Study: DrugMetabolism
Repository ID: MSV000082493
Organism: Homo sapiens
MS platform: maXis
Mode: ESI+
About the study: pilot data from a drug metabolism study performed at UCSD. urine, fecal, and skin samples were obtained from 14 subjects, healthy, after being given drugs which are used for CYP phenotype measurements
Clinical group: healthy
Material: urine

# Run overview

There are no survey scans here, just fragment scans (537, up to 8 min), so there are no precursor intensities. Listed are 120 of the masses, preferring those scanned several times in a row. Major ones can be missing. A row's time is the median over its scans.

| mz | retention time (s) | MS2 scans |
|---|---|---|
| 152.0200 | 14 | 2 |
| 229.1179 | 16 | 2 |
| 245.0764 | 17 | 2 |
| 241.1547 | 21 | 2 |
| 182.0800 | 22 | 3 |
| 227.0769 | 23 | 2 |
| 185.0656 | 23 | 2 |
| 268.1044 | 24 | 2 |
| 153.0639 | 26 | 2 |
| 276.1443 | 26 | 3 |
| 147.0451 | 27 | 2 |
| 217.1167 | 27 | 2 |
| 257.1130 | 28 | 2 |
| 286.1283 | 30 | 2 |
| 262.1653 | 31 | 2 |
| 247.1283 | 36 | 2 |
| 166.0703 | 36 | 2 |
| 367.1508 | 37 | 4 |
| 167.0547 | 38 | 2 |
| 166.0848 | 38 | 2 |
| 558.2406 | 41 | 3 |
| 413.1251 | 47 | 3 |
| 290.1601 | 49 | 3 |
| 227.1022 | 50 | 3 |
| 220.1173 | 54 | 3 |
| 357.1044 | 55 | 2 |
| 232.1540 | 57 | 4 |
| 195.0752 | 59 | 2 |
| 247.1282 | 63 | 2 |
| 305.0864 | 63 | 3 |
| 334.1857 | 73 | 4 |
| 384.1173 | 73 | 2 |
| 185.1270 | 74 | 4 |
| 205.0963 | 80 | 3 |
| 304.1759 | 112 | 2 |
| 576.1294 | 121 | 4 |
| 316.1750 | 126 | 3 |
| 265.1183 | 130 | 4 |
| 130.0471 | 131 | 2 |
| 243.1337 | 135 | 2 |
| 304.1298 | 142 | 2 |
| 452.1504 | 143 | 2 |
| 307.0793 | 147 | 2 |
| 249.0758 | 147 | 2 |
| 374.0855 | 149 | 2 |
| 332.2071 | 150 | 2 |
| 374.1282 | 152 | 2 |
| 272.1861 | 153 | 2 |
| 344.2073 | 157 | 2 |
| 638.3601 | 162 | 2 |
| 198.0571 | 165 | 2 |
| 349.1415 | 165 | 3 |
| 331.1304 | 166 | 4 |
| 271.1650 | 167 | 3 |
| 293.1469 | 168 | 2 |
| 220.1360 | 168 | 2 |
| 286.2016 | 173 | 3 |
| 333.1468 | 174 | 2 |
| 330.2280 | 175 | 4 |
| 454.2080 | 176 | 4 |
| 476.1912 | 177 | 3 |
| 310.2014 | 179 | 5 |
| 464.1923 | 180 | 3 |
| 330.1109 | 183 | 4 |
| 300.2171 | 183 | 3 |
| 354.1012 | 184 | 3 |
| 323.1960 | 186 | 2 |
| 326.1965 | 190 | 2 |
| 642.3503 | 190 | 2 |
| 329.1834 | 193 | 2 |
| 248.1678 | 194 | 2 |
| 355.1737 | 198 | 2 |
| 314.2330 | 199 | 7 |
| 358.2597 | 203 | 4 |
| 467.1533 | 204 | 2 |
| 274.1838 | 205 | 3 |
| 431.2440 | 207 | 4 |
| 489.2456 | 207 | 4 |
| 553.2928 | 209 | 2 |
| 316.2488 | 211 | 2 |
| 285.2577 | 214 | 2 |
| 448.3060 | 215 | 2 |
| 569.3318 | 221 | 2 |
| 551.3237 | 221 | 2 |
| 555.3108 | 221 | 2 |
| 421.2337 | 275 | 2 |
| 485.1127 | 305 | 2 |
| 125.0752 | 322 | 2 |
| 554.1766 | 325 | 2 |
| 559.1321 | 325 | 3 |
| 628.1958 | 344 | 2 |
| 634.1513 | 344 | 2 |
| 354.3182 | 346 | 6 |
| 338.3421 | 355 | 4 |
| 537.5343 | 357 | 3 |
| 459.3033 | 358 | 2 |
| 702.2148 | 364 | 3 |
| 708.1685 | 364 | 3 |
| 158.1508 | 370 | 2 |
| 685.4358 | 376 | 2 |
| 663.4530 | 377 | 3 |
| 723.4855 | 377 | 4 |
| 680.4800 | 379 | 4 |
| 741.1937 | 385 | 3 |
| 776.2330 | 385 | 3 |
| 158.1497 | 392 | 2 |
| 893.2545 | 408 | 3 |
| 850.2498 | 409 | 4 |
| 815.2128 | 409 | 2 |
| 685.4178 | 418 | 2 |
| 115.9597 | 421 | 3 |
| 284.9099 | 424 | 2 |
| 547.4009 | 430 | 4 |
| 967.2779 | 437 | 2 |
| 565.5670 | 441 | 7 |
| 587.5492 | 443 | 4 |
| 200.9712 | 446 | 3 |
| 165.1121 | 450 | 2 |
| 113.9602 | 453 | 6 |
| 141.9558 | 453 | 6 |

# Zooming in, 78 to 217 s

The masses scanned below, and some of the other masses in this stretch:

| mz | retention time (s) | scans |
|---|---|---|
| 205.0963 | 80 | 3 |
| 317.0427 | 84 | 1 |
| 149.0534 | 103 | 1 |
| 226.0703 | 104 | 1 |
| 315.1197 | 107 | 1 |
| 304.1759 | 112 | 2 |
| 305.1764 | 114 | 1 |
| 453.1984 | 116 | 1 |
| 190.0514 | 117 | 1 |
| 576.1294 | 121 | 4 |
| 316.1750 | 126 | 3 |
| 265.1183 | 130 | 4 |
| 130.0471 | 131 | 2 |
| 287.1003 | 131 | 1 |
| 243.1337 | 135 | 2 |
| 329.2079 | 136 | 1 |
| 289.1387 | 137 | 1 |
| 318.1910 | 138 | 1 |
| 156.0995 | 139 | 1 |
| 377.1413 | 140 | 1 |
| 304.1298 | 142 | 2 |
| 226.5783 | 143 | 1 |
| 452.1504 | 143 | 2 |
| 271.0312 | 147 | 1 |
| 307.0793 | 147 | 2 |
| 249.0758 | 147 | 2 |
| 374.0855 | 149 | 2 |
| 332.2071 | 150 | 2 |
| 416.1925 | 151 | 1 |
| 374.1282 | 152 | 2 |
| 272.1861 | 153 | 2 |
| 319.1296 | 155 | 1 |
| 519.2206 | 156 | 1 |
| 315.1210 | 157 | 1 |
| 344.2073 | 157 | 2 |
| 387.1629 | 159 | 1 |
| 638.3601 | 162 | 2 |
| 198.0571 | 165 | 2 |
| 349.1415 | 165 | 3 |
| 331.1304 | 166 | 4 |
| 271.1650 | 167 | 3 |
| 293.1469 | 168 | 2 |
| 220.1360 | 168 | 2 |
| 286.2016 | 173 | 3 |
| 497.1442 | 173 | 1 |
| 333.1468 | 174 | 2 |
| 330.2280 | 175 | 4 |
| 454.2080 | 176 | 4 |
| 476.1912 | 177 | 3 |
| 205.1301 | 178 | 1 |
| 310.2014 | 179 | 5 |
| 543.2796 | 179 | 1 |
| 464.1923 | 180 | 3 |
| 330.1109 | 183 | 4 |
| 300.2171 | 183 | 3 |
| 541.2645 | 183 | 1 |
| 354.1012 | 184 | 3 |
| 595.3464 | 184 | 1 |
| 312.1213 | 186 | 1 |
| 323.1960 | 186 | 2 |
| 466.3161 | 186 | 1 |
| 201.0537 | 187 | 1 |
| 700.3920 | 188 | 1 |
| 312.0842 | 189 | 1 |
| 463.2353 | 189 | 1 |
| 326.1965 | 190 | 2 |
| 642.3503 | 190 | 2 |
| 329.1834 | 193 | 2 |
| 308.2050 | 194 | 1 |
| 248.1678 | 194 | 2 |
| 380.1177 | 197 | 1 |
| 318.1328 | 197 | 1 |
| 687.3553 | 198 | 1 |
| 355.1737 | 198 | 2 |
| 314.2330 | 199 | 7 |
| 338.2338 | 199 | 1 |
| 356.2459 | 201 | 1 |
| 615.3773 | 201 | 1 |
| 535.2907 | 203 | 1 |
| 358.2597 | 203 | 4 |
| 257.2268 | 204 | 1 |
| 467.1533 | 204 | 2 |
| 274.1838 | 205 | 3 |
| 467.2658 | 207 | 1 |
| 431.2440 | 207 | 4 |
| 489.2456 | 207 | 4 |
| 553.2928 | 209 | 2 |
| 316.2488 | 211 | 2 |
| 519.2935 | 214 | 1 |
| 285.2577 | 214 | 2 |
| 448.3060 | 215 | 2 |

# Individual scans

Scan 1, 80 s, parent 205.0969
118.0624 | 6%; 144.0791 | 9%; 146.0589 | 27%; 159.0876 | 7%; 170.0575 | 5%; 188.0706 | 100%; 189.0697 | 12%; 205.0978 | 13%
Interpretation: C11H12N2O2, seen as [M+H]+. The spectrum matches Tryptophan, NC(Cc1c[nH]c2ccccc12)C(=O)O (MSI level 2). The isomer O=C(O)CNCc1c[nH]c2ccccc12 fits about as well. (Indoles and derivatives).
Peak formulas, by exact mass: 144.0791 = C10H10N+; 146.0589 = C9H8NO+; 170.0575 = C11H8NO+; 188.0706 = C11H10NO2+; 205.0978 = C11H13N2O2+ (precursor)

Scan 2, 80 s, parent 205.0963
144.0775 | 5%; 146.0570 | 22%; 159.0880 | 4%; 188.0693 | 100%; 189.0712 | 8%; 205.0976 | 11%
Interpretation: Neutral formula C11H12N2O2 ([M+H]+); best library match Tryptophan, SMILES NC(Cc1c[nH]c2ccccc12)C(=O)O. The isomer O=C(O)CNCc1c[nH]c2ccccc12 fits about as well. Belongs to Organoheterocyclic compounds / Indoles and derivatives.
Peak formulas, by exact mass: 188.0693 = C11H10NO2+; 205.0976 = C11H13N2O2+ (precursor)

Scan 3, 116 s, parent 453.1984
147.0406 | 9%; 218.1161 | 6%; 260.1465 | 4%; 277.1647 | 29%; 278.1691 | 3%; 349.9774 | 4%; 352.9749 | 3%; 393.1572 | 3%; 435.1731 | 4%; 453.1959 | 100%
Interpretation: Tentative composition C20H29N4O8+.
Peak formulas, by exact mass: 147.0406 = C4H7N2O4+; 218.1161 = C13H16NO2+; 260.1465 = C12H22NO5+; 277.1647 = C14H21N4O2+; 453.1959 = C20H29N4O8+ (precursor)
Ranked candidates for C20H28N4O8 [M+H]+: N=C(N)NCCCCNC(=O)C=Cc1ccc(OC2OC(C(=O)O)C(O)C(O)C2O)cc1 (in silico) 0.11; not listed 0.89

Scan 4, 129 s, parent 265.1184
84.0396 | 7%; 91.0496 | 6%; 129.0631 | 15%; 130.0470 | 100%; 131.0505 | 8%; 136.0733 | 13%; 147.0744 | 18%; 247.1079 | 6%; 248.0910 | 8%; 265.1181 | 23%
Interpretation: [M+H]+ of Phenylacetylglutamine (C13H16N2O4); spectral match. NC(=O)CCC(NC(=O)Cc1ccccc1)C(=O)O Stereochemistry is not determined. Compound class: Organic acids and derivatives > Carboxylic acids and derivatives.
Peak formulas, by exact mass: 91.0496 = C2H7N2O2+; 147.0744 = C5H11N2O3+ (piece *NC(CCC(N)=O)C(=O)O); 247.1079 = C13H15N2O3+; 248.0910 = C13H14NO4+; 265.1181 = C13H17N2O4+ (precursor)

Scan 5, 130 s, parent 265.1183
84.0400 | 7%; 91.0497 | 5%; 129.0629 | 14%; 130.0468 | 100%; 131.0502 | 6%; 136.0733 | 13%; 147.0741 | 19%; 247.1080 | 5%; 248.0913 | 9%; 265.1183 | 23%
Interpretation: Putatively Phenylacetylglutamine (C13H16N2O4, [M+H]+): NC(=O)CCC(NC(=O)Cc1ccccc1)C(=O)O Regioisomers cannot be ruled out by MS2. (Organic acids and derivatives / Carboxylic acids and derivatives).
Peak formulas, by exact mass: 91.0497 = C2H7N2O2+; 147.0741 = C5H11N2O3+ (piece *NC(CCC(N)=O)C(=O)O); 247.1080 = C13H15N2O3+; 248.0913 = C13H14NO4+; 265.1183 = C13H17N2O4+ (precursor)

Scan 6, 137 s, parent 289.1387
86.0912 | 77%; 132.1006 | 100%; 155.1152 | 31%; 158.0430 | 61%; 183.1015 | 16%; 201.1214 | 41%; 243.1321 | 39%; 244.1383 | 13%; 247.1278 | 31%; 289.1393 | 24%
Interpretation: Ion C12H21N2O6+, likely [M+H]+ of C12H20N2O6; structure open. Class: Carboxylic acids and derivatives.
Peak formulas, by exact mass: 132.1006 = C6H14NO2+; 158.0430 = C6H8NO4+; 183.1015 = C10H15O3+; 201.1214 = C9H17N2O3+; 243.1321 = C11H19N2O4+; 247.1278 = C10H19N2O5+; 289.1393 = C12H21N2O6+ (precursor)

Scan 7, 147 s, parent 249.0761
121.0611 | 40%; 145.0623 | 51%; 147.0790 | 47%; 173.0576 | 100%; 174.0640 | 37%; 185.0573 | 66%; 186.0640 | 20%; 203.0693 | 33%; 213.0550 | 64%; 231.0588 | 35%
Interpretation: The ion is C13H13O5+. Another ion of the same compound would help confirm this.
Peak formulas, by exact mass: 147.0790 = C10H11O+; 173.0576 = C11H9O2+; 185.0573 = C12H9O2+; 203.0693 = C12H11O3+; 213.0550 = C13H9O3+

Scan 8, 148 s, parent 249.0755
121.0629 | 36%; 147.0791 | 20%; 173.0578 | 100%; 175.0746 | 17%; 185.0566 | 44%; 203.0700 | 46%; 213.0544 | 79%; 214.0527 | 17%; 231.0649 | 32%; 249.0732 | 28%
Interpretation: The ion is C13H13O5+.
Peak formulas, by exact mass: 121.0629 = C8H9O+; 147.0791 = C10H11O+; 173.0578 = C11H9O2+; 175.0746 = C11H11O2+; 203.0700 = C12H11O3+; 213.0544 = C13H9O3+; 231.0649 = C13H11O4+; 249.0732 = C13H13O5+ (precursor)

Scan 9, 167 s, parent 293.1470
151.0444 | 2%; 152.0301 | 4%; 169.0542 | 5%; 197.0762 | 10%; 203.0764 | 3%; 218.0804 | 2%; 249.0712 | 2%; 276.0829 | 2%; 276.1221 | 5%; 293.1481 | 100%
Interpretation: The ion is C13H22N2NaO4+. Class: Carboxylic acids and derivatives.
Peak formulas, by exact mass: 152.0301 = C5H7NNaO3+; 197.0762 = C8H14NaO4+; 203.0764 = C9H12N2NaO2+; 276.1221 = C13H19NNaO4+; 293.1481 = C13H22N2NaO4+ (precursor)

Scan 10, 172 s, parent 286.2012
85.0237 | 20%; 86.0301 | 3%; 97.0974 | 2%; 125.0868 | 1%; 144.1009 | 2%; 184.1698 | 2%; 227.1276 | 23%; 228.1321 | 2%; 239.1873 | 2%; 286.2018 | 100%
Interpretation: The ion is C15H28NO4+. Class: Fatty Acyls.
Peak formulas, by exact mass: 144.1009 = C7H14NO2+; 184.1698 = C11H22NO+; 227.1276 = C12H19O4+; 286.2018 = C15H28NO4+ (precursor)

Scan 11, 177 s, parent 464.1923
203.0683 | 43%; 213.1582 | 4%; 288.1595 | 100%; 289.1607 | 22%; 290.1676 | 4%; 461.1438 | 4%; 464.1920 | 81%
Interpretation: Ion C23H30NO9+, likely [M+H]+ of C23H29NO9; structure open. Class: Organooxygen compounds.
Peak formulas, by exact mass: 203.0683 = C12H11O3+; 288.1595 = C17H22NO3+; 464.1920 = C23H30NO9+ (precursor)
Ranked candidates for C23H29NO9 [M+H]+: COc1cc(C=CC=CC(=O)N2CCCCC2)ccc1OC1OC(C(=O)O)C(O)C(O)C1O (in silico) 0.20; not listed 0.80

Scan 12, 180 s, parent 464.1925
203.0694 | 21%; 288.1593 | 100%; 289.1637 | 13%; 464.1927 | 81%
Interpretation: Ion C23H30NO9+, likely [M+H]+ of C23H29NO9; structure open. Class: Organooxygen compounds.
Peak formulas, by exact mass: 203.0694 = C12H11O3+; 288.1593 = C17H22NO3+; 464.1927 = C23H30NO9+ (precursor)
Ranked candidates for C23H29NO9 [M+H]+: COc1cc(C=CC=CC(=O)N2CCCCC2)ccc1OC1OC(C(=O)O)C(O)C(O)C1O (in silico) 0.20; not listed 0.80

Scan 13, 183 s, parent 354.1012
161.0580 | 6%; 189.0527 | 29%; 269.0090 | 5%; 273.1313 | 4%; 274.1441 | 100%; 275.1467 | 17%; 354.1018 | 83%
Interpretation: Ion C16H20NO6S+, likely [M+H]+ of C16H19NO6S; structure open.
Peak formulas, by exact mass: 161.0580 = C10H9O2+; 189.0527 = C11H9O3+; 269.0090 = C11H9O6S+; 274.1441 = C16H20NO3+; 354.1018 = C16H20NO6S+ (precursor)
Ranked candidates for C16H19NO6S [M+H]+: O=C(C=CC=Cc1ccc(OS(=O)(=O)O)c(O)c1)N1CCCCC1 (in silico) 0.08; O=C(C=CC=Cc1ccc(O)c(OS(=O)(=O)O)c1)N1CCCCC1 (in silico) 0.07; not listed 0.85

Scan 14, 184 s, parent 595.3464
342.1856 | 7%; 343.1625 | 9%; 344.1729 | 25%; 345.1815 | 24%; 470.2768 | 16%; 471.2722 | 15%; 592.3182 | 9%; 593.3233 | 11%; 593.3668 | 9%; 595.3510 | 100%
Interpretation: Tentative composition C33H45N4O6+. What was isolated is the M+2 isotope of that ion.

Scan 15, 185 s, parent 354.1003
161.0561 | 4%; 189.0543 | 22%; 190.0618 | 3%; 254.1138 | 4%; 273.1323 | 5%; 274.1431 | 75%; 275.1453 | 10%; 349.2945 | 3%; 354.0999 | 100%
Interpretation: Ion C16H20NO6S+, likely [M+H]+ of C16H19NO6S; structure open.
Peak formulas, by exact mass: 189.0543 = C11H9O3+; 274.1431 = C16H20NO3+; 354.0999 = C16H20NO6S+ (precursor)
Ranked candidates for C16H19NO6S [M+H]+: O=C(C=CC=Cc1ccc(OS(=O)(=O)O)c(O)c1)N1CCCCC1 (in silico) 0.08; O=C(C=CC=Cc1ccc(O)c(OS(=O)(=O)O)c1)N1CCCCC1 (in silico) 0.07; not listed 0.85

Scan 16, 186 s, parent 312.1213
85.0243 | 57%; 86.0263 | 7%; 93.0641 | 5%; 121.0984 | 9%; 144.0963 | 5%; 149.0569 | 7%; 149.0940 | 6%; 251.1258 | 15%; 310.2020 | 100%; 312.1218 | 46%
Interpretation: Tentative composition C18H18NO4+. This spectrum alone may not be enough to confirm it. Much of the strong signal is not assigned to this ion.

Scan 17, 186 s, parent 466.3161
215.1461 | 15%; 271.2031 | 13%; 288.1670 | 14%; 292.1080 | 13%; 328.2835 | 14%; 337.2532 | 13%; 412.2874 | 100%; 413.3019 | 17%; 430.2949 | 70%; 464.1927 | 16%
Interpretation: The ion is C26H44NO6+. May be an in-source fragment.

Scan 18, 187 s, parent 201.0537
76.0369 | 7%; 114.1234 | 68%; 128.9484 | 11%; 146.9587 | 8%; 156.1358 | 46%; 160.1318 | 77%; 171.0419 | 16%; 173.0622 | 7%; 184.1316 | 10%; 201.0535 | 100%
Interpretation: Tentative composition C12H9O3+. This scan alone may not settle the call. Much of the strong signal is not assigned to this ion.

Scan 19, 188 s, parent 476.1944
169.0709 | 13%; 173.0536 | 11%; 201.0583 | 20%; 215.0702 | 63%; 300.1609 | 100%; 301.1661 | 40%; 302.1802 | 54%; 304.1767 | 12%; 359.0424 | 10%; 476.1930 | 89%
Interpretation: Tentative composition C24H30NO9+. This scan alone may not settle the call.
Peak formulas, by exact mass: 169.0709 = C5H13O6+; 201.0583 = C5H13O8+; 215.0702 = C13H11O3+; 300.1609 = C18H22NO3+; 476.1930 = C24H30NO9+ (precursor)

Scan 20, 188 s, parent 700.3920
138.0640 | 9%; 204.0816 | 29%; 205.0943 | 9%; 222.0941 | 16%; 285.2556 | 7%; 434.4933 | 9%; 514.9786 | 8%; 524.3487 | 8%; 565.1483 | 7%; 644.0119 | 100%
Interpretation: Tentative composition C35H58NO13+. This scan alone may not settle the call. Much of the strong signal is not assigned to this ion.

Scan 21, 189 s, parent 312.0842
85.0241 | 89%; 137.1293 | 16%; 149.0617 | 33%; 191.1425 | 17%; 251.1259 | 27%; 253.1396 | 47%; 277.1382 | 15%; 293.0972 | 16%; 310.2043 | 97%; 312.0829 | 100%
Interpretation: The ion is C15H15NNaO5+. Another ion of the same compound would help confirm this.

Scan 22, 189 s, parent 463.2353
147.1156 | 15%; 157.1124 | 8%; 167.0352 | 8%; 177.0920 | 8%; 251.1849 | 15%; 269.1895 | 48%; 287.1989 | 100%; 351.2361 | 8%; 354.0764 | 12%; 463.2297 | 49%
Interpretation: Tentative composition C25H35O8+. This scan alone may not settle the call.
Peak formulas, by exact mass: 147.1156 = C11H15+; 177.0920 = C11H13O2+; 251.1849 = C12H27O5+; 269.1895 = C19H25O+; 287.1989 = C19H27O2+; 463.2297 = C25H35O8+ (precursor)
Ranked candidates for C25H34O8 [M+H]+: 6-dehydrotestosterone 17-glucosiduronic acid, CC12CCC(=O)C=C1C=CC1C2CCC2(C)C(OC3OC(C(=O)O)C(O)C(O)C3O)CCC12 0.05; CC12CCC3C(CC=C4C=C(OC5OC(C(=O)O)C(O)C(O)C5O)CCC43C)C1CCC2=O 0.05; not listed 0.90

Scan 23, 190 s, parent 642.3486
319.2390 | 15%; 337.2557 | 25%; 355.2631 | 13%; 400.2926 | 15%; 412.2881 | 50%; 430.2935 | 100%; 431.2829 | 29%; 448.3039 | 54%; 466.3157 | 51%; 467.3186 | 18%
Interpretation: Ion C32H52NO12+, likely [M+H]+ of C32H51NO12; structure open. Class: Steroids and steroid derivatives.
Peak formulas, by exact mass: 319.2390 = C24H31+; 337.2557 = C17H37O6+; 355.2631 = C24H35O2+; 412.2881 = C19H42NO8+; 430.2935 = C26H40NO4+; 448.3039 = C26H42NO5+; 466.3157 = C26H44NO6+
Ranked candidates for C32H51NO12 [M+H]+: CC(CCC(=O)NCC(=O)O)C1CCC2C3C(O)CC4CC(OC5OC(C(=O)O)C(O)C(O)C5O)CCC4(C)C3CC(O)C12C 0.39; CC(CCC(=O)NCC(=O)O)C1CCC2C3CCC4CC(OC5OC(C(=O)O)C(O)C(O)C5O)CC(O)C4(C)C3CC(O)C12C 0.05; not listed 0.56

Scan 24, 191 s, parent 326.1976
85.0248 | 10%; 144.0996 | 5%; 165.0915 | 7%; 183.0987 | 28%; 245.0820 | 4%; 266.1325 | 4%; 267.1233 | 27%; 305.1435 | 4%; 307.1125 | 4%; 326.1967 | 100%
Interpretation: Tentative composition C17H28NO5+. This scan alone may not settle the call.

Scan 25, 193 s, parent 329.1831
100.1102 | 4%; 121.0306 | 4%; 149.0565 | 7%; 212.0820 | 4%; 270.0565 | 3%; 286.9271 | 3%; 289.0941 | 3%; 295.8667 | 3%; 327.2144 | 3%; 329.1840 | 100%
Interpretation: Tentative composition C17H26N2NaO3+. Another ion of the same compound would help confirm this.

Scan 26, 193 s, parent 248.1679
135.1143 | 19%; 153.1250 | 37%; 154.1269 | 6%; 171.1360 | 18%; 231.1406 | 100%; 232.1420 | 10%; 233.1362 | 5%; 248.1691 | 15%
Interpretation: Tentative composition C12H26NO2S+. Another ion of the same compound would help confirm this.
Peak formulas, by exact mass: 153.1250 = C10H17O+; 171.1360 = C10H19O2+; 231.1406 = C12H23O2S+; 248.1691 = C12H26NO2S+ (precursor)

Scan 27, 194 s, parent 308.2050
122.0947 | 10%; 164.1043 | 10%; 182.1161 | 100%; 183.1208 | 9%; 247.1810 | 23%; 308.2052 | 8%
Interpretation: Tentative composition C17H27N2O3+. What was isolated is the M+1 isotope of that ion.

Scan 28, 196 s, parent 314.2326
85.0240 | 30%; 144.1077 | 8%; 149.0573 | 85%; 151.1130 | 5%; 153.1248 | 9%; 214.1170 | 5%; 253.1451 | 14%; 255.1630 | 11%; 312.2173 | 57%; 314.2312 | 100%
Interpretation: The ion is C17H32NO4+. This scan alone may not settle the call.

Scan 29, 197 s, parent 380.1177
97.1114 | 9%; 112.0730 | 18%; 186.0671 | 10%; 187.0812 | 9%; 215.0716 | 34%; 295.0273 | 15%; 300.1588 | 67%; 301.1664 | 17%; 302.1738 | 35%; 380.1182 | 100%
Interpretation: Tentative composition C18H22NO6S+. This scan alone may not settle the call.
Peak formulas, by exact mass: 295.0273 = C13H11O6S+; 300.1588 = C18H22NO3+; 380.1182 = C18H22NO6S+ (precursor)

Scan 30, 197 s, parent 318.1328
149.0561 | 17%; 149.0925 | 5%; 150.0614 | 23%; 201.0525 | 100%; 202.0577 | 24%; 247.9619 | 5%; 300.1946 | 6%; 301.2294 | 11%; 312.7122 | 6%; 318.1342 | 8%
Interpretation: Tentative composition C17H20NO5+. This scan alone may not settle the call.
Peak formulas, by exact mass: 201.0525 = C12H9O3+; 318.1342 = C17H20NO5+ (precursor)

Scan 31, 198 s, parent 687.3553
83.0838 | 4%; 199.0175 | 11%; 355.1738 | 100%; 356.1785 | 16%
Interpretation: Tentative composition C32H56NaO14+. Class: Organooxygen compounds.
Peak formulas, by exact mass: 83.0838 = C6H11+

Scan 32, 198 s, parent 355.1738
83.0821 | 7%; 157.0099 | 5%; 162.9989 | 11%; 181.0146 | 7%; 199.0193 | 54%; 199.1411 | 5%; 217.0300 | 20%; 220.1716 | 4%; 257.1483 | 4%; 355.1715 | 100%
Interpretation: Ion C16H28NaO7+, likely [M+Na]+ of C16H28O7; structure open.
Peak formulas, by exact mass: 157.0099 = C4H6NaO5+; 199.0193 = C6H8NaO6+; 217.0300 = C6H10NaO7+; 355.1715 = C16H28NaO7+ (precursor)
Ranked candidates for C16H28O7 [M+Na]+: CC1CCC(C(C)C)C(OC2OC(C(=O)O)C(O)C(O)C2O)C1 0.22; not listed 0.78

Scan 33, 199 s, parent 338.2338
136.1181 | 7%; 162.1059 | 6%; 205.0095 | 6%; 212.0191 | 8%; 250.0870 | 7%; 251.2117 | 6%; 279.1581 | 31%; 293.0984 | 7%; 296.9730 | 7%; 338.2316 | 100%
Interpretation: Tentative composition C19H32NO4+. This scan alone may not settle the call.

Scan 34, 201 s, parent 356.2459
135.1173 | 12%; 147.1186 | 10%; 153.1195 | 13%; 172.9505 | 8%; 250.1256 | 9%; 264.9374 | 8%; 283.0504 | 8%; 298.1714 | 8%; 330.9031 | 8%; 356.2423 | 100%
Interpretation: Tentative composition C19H34NO5+. This scan alone may not settle the call.

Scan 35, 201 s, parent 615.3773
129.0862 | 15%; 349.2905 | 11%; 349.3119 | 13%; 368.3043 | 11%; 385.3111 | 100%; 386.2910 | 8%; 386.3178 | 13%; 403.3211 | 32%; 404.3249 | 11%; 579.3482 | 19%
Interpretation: Tentative composition C32H55O11+. Class: Steroids and steroid derivatives.
Peak formulas, by exact mass: 349.2905 = C19H41O5+; 349.3119 = C23H41O2+; 385.3111 = C26H41O2+; 403.3211 = C26H43O3+; 579.3482 = C32H51O9+

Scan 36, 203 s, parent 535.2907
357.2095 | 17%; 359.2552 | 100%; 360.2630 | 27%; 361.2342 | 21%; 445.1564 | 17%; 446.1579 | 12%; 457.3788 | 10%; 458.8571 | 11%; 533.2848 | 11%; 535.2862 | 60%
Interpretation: Tentative composition C27H44NaO9+. This scan alone may not settle the call.
Peak formulas, by exact mass: 357.2095 = C15H33O9+; 359.2552 = C21H36NaO3+; 535.2862 = C27H44NaO9+ (precursor)

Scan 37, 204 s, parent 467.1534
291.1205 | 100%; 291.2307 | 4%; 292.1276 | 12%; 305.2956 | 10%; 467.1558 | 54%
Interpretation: Ion C20H28NaO11+, likely [M+Na]+ of C20H28O11; structure open. This scan alone may not settle the call.
Ranked candidates for C20H28O11 [M+Na]+: CC12CCC(C(=O)OC3OC(C(=O)O)C(O)C(O)C3O)C(CCC(=O)O)C1CCC2=O 0.13; not listed 0.87

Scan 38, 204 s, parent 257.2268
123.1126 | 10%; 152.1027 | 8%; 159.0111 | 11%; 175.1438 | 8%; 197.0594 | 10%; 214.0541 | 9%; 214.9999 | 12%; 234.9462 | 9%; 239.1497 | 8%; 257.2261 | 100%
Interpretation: Tentative composition C19H29+. This scan alone may not settle the call.

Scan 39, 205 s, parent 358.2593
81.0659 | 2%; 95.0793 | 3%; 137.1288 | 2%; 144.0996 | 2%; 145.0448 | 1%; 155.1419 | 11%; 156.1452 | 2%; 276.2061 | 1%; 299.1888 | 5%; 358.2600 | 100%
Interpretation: The ion is C19H36NO5+. This scan alone may not settle the call.

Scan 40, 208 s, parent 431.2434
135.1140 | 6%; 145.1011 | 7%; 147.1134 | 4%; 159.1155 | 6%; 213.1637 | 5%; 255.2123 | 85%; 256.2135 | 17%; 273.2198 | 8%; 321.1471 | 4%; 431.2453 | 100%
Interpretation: The ion is C25H35O6+. Class: Steroids and steroid derivatives.
Peak formulas, by exact mass: 145.1011 = C11H13+; 159.1155 = C12H15+; 213.1637 = C16H21+; 255.2123 = C19H27+; 273.2198 = C19H29O+; 431.2453 = C25H35O6+ (precursor)

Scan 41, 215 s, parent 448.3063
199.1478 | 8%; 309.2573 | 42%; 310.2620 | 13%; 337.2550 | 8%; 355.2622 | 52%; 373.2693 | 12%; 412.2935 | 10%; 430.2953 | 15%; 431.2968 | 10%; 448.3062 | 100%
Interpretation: Ion C26H42NO5+, likely [M+H]+ of C26H41NO5; structure open. Class: Steroids and steroid derivatives.
Peak formulas, by exact mass: 199.1478 = C15H19+; 309.2573 = C23H33+; 355.2622 = C24H35O2+; 373.2693 = C24H37O3+; 430.2953 = C26H40NO4+; 448.3062 = C26H42NO5+ (precursor)
Ranked candidates for C26H41NO5 [M+H]+: CC(CCC(=O)NCC(=O)O)C1CCC2C3CCC4CC(O)CCC4(C)C3CC(=O)C12C (in silico) 0.15; 7-oxo-glycolithocholate, CC(CCC(=O)NCC(=O)O)C1CCC2C3C(=O)CC4CC(O)CCC4(C)C3CCC12C 0.03; not listed 0.82

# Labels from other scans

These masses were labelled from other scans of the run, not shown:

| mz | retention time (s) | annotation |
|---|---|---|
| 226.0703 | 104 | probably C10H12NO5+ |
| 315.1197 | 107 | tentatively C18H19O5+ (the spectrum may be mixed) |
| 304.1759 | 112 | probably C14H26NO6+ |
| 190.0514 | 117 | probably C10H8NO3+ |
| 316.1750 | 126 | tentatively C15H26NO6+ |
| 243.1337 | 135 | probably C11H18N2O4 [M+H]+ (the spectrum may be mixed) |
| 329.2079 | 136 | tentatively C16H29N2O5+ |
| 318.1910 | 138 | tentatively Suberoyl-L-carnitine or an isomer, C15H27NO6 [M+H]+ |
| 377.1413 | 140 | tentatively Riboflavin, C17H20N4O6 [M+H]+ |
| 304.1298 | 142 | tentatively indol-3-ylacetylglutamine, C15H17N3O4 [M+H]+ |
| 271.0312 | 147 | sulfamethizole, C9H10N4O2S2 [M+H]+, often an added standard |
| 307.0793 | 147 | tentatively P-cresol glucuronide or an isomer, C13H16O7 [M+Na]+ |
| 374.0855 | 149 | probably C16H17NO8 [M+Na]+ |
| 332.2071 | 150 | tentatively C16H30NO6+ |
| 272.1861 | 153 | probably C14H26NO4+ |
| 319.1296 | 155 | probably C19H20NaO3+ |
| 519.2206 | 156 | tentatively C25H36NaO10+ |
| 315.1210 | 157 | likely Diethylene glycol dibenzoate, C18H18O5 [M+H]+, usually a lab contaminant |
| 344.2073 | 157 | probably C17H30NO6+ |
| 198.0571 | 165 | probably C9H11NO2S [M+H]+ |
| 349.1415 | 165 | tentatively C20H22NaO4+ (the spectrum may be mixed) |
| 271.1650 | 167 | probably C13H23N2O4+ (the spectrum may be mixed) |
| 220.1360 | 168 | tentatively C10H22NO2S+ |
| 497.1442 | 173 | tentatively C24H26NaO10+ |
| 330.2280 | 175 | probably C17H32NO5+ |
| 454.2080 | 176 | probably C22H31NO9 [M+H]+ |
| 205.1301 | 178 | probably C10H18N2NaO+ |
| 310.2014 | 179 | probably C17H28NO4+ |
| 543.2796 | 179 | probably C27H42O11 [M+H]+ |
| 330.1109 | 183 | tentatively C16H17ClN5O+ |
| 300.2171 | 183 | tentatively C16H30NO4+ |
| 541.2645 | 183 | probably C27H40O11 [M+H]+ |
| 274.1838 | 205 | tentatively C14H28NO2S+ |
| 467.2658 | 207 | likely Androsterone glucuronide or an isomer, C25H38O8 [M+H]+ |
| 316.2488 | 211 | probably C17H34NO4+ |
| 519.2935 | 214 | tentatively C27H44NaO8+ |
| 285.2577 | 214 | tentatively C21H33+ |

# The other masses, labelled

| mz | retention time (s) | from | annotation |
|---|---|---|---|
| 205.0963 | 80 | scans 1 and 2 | putatively Tryptophan or an isomer, C11H12N2O2 [M+H]+ |
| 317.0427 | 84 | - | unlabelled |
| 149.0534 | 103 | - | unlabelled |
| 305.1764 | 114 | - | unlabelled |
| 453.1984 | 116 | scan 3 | tentatively C20H29N4O8+ |
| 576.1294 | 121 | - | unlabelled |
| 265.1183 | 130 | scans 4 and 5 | putatively Phenylacetylglutamine, C13H16N2O4 [M+H]+ |
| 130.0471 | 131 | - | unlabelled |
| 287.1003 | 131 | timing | probably [M+Na]+ of the molecule that gives 265.1183 (putatively Phenylacetylglutamine) |
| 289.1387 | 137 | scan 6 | probably C12H20N2O6 [M+H]+ |
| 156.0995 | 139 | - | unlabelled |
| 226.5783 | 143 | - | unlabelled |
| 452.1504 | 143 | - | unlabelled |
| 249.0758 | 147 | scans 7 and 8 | probably C13H13O5+ |
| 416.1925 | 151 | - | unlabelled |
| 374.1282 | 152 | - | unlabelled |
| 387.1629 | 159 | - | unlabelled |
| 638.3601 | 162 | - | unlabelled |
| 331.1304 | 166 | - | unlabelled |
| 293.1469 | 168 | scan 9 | C13H22N2NaO4+ |
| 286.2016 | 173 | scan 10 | C15H28NO4+ |
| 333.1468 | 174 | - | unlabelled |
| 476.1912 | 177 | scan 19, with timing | tentatively C24H30NO9+, though it may just be [M+Na]+ of the molecule that gives 454.2080 (C22H31NO9) |
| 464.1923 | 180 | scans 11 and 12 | probably C23H29NO9 [M+H]+ |
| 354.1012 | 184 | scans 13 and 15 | probably C16H19NO6S [M+H]+ |
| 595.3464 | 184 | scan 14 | perhaps an isotope peak of C33H45N4O6+ |
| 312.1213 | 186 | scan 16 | tentatively C18H18NO4+ (the spectrum may be mixed) |
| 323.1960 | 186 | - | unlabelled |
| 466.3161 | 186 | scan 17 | probably C26H44NO6+ |
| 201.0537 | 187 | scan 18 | tentatively C12H9O3+ (the spectrum may be mixed) |
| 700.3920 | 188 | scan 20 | tentatively C35H58NO13+ (the spectrum may be mixed) |
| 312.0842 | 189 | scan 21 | probably C15H15NNaO5+ |
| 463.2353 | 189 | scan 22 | tentatively C25H35O8+ |
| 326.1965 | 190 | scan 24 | tentatively C17H28NO5+ |
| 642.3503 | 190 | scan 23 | probably C32H51NO12 [M+H]+ |
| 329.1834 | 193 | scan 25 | tentatively C17H26N2NaO3+ |
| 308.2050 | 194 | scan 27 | perhaps an isotope peak of C17H27N2O3+ |
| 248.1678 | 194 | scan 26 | tentatively C12H26NO2S+ |
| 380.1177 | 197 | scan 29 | tentatively C18H22NO6S+ |
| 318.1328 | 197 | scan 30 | tentatively C17H20NO5+ |
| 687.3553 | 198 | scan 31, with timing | probably [2M+Na]+ of the molecule that gives 355.1737 (C16H28O7) |
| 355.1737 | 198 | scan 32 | probably C16H28O7 [M+Na]+ |
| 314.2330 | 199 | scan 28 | probably C17H32NO4+ |
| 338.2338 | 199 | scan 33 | tentatively C19H32NO4+ |
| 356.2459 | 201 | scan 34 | tentatively C19H34NO5+ |
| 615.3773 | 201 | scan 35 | tentatively C32H55O11+ |
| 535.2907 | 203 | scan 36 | tentatively C27H44NaO9+ |
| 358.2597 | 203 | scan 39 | probably C19H36NO5+ |
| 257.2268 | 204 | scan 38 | tentatively C19H29+ |
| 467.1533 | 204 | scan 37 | probably C20H28O11 [M+Na]+ |
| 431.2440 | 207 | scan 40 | C25H35O6+ |
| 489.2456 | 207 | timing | probably [M+Na]+ of the molecule that gives 467.2658 (likely Androsterone glucuronide or an isomer) |
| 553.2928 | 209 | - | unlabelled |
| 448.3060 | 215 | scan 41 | probably C26H41NO5 [M+H]+ |

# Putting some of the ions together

- At 130 s, 2 masses probably come from one molecule, putatively Phenylacetylglutamine (C13H16N2O4): 265.1183 [M+H]+ and 287.1003 [M+Na]+.
- At 198 s, 2 masses probably come from one molecule, C16H28O7: 355.1737 [M+Na]+ and 687.3553 [2M+Na]+.
- At 207 s, 2 masses probably come from one molecule, likely Androsterone glucuronide or an isomer (C25H38O8): 467.2658 [M+H]+ and 489.2456 [M+Na]+.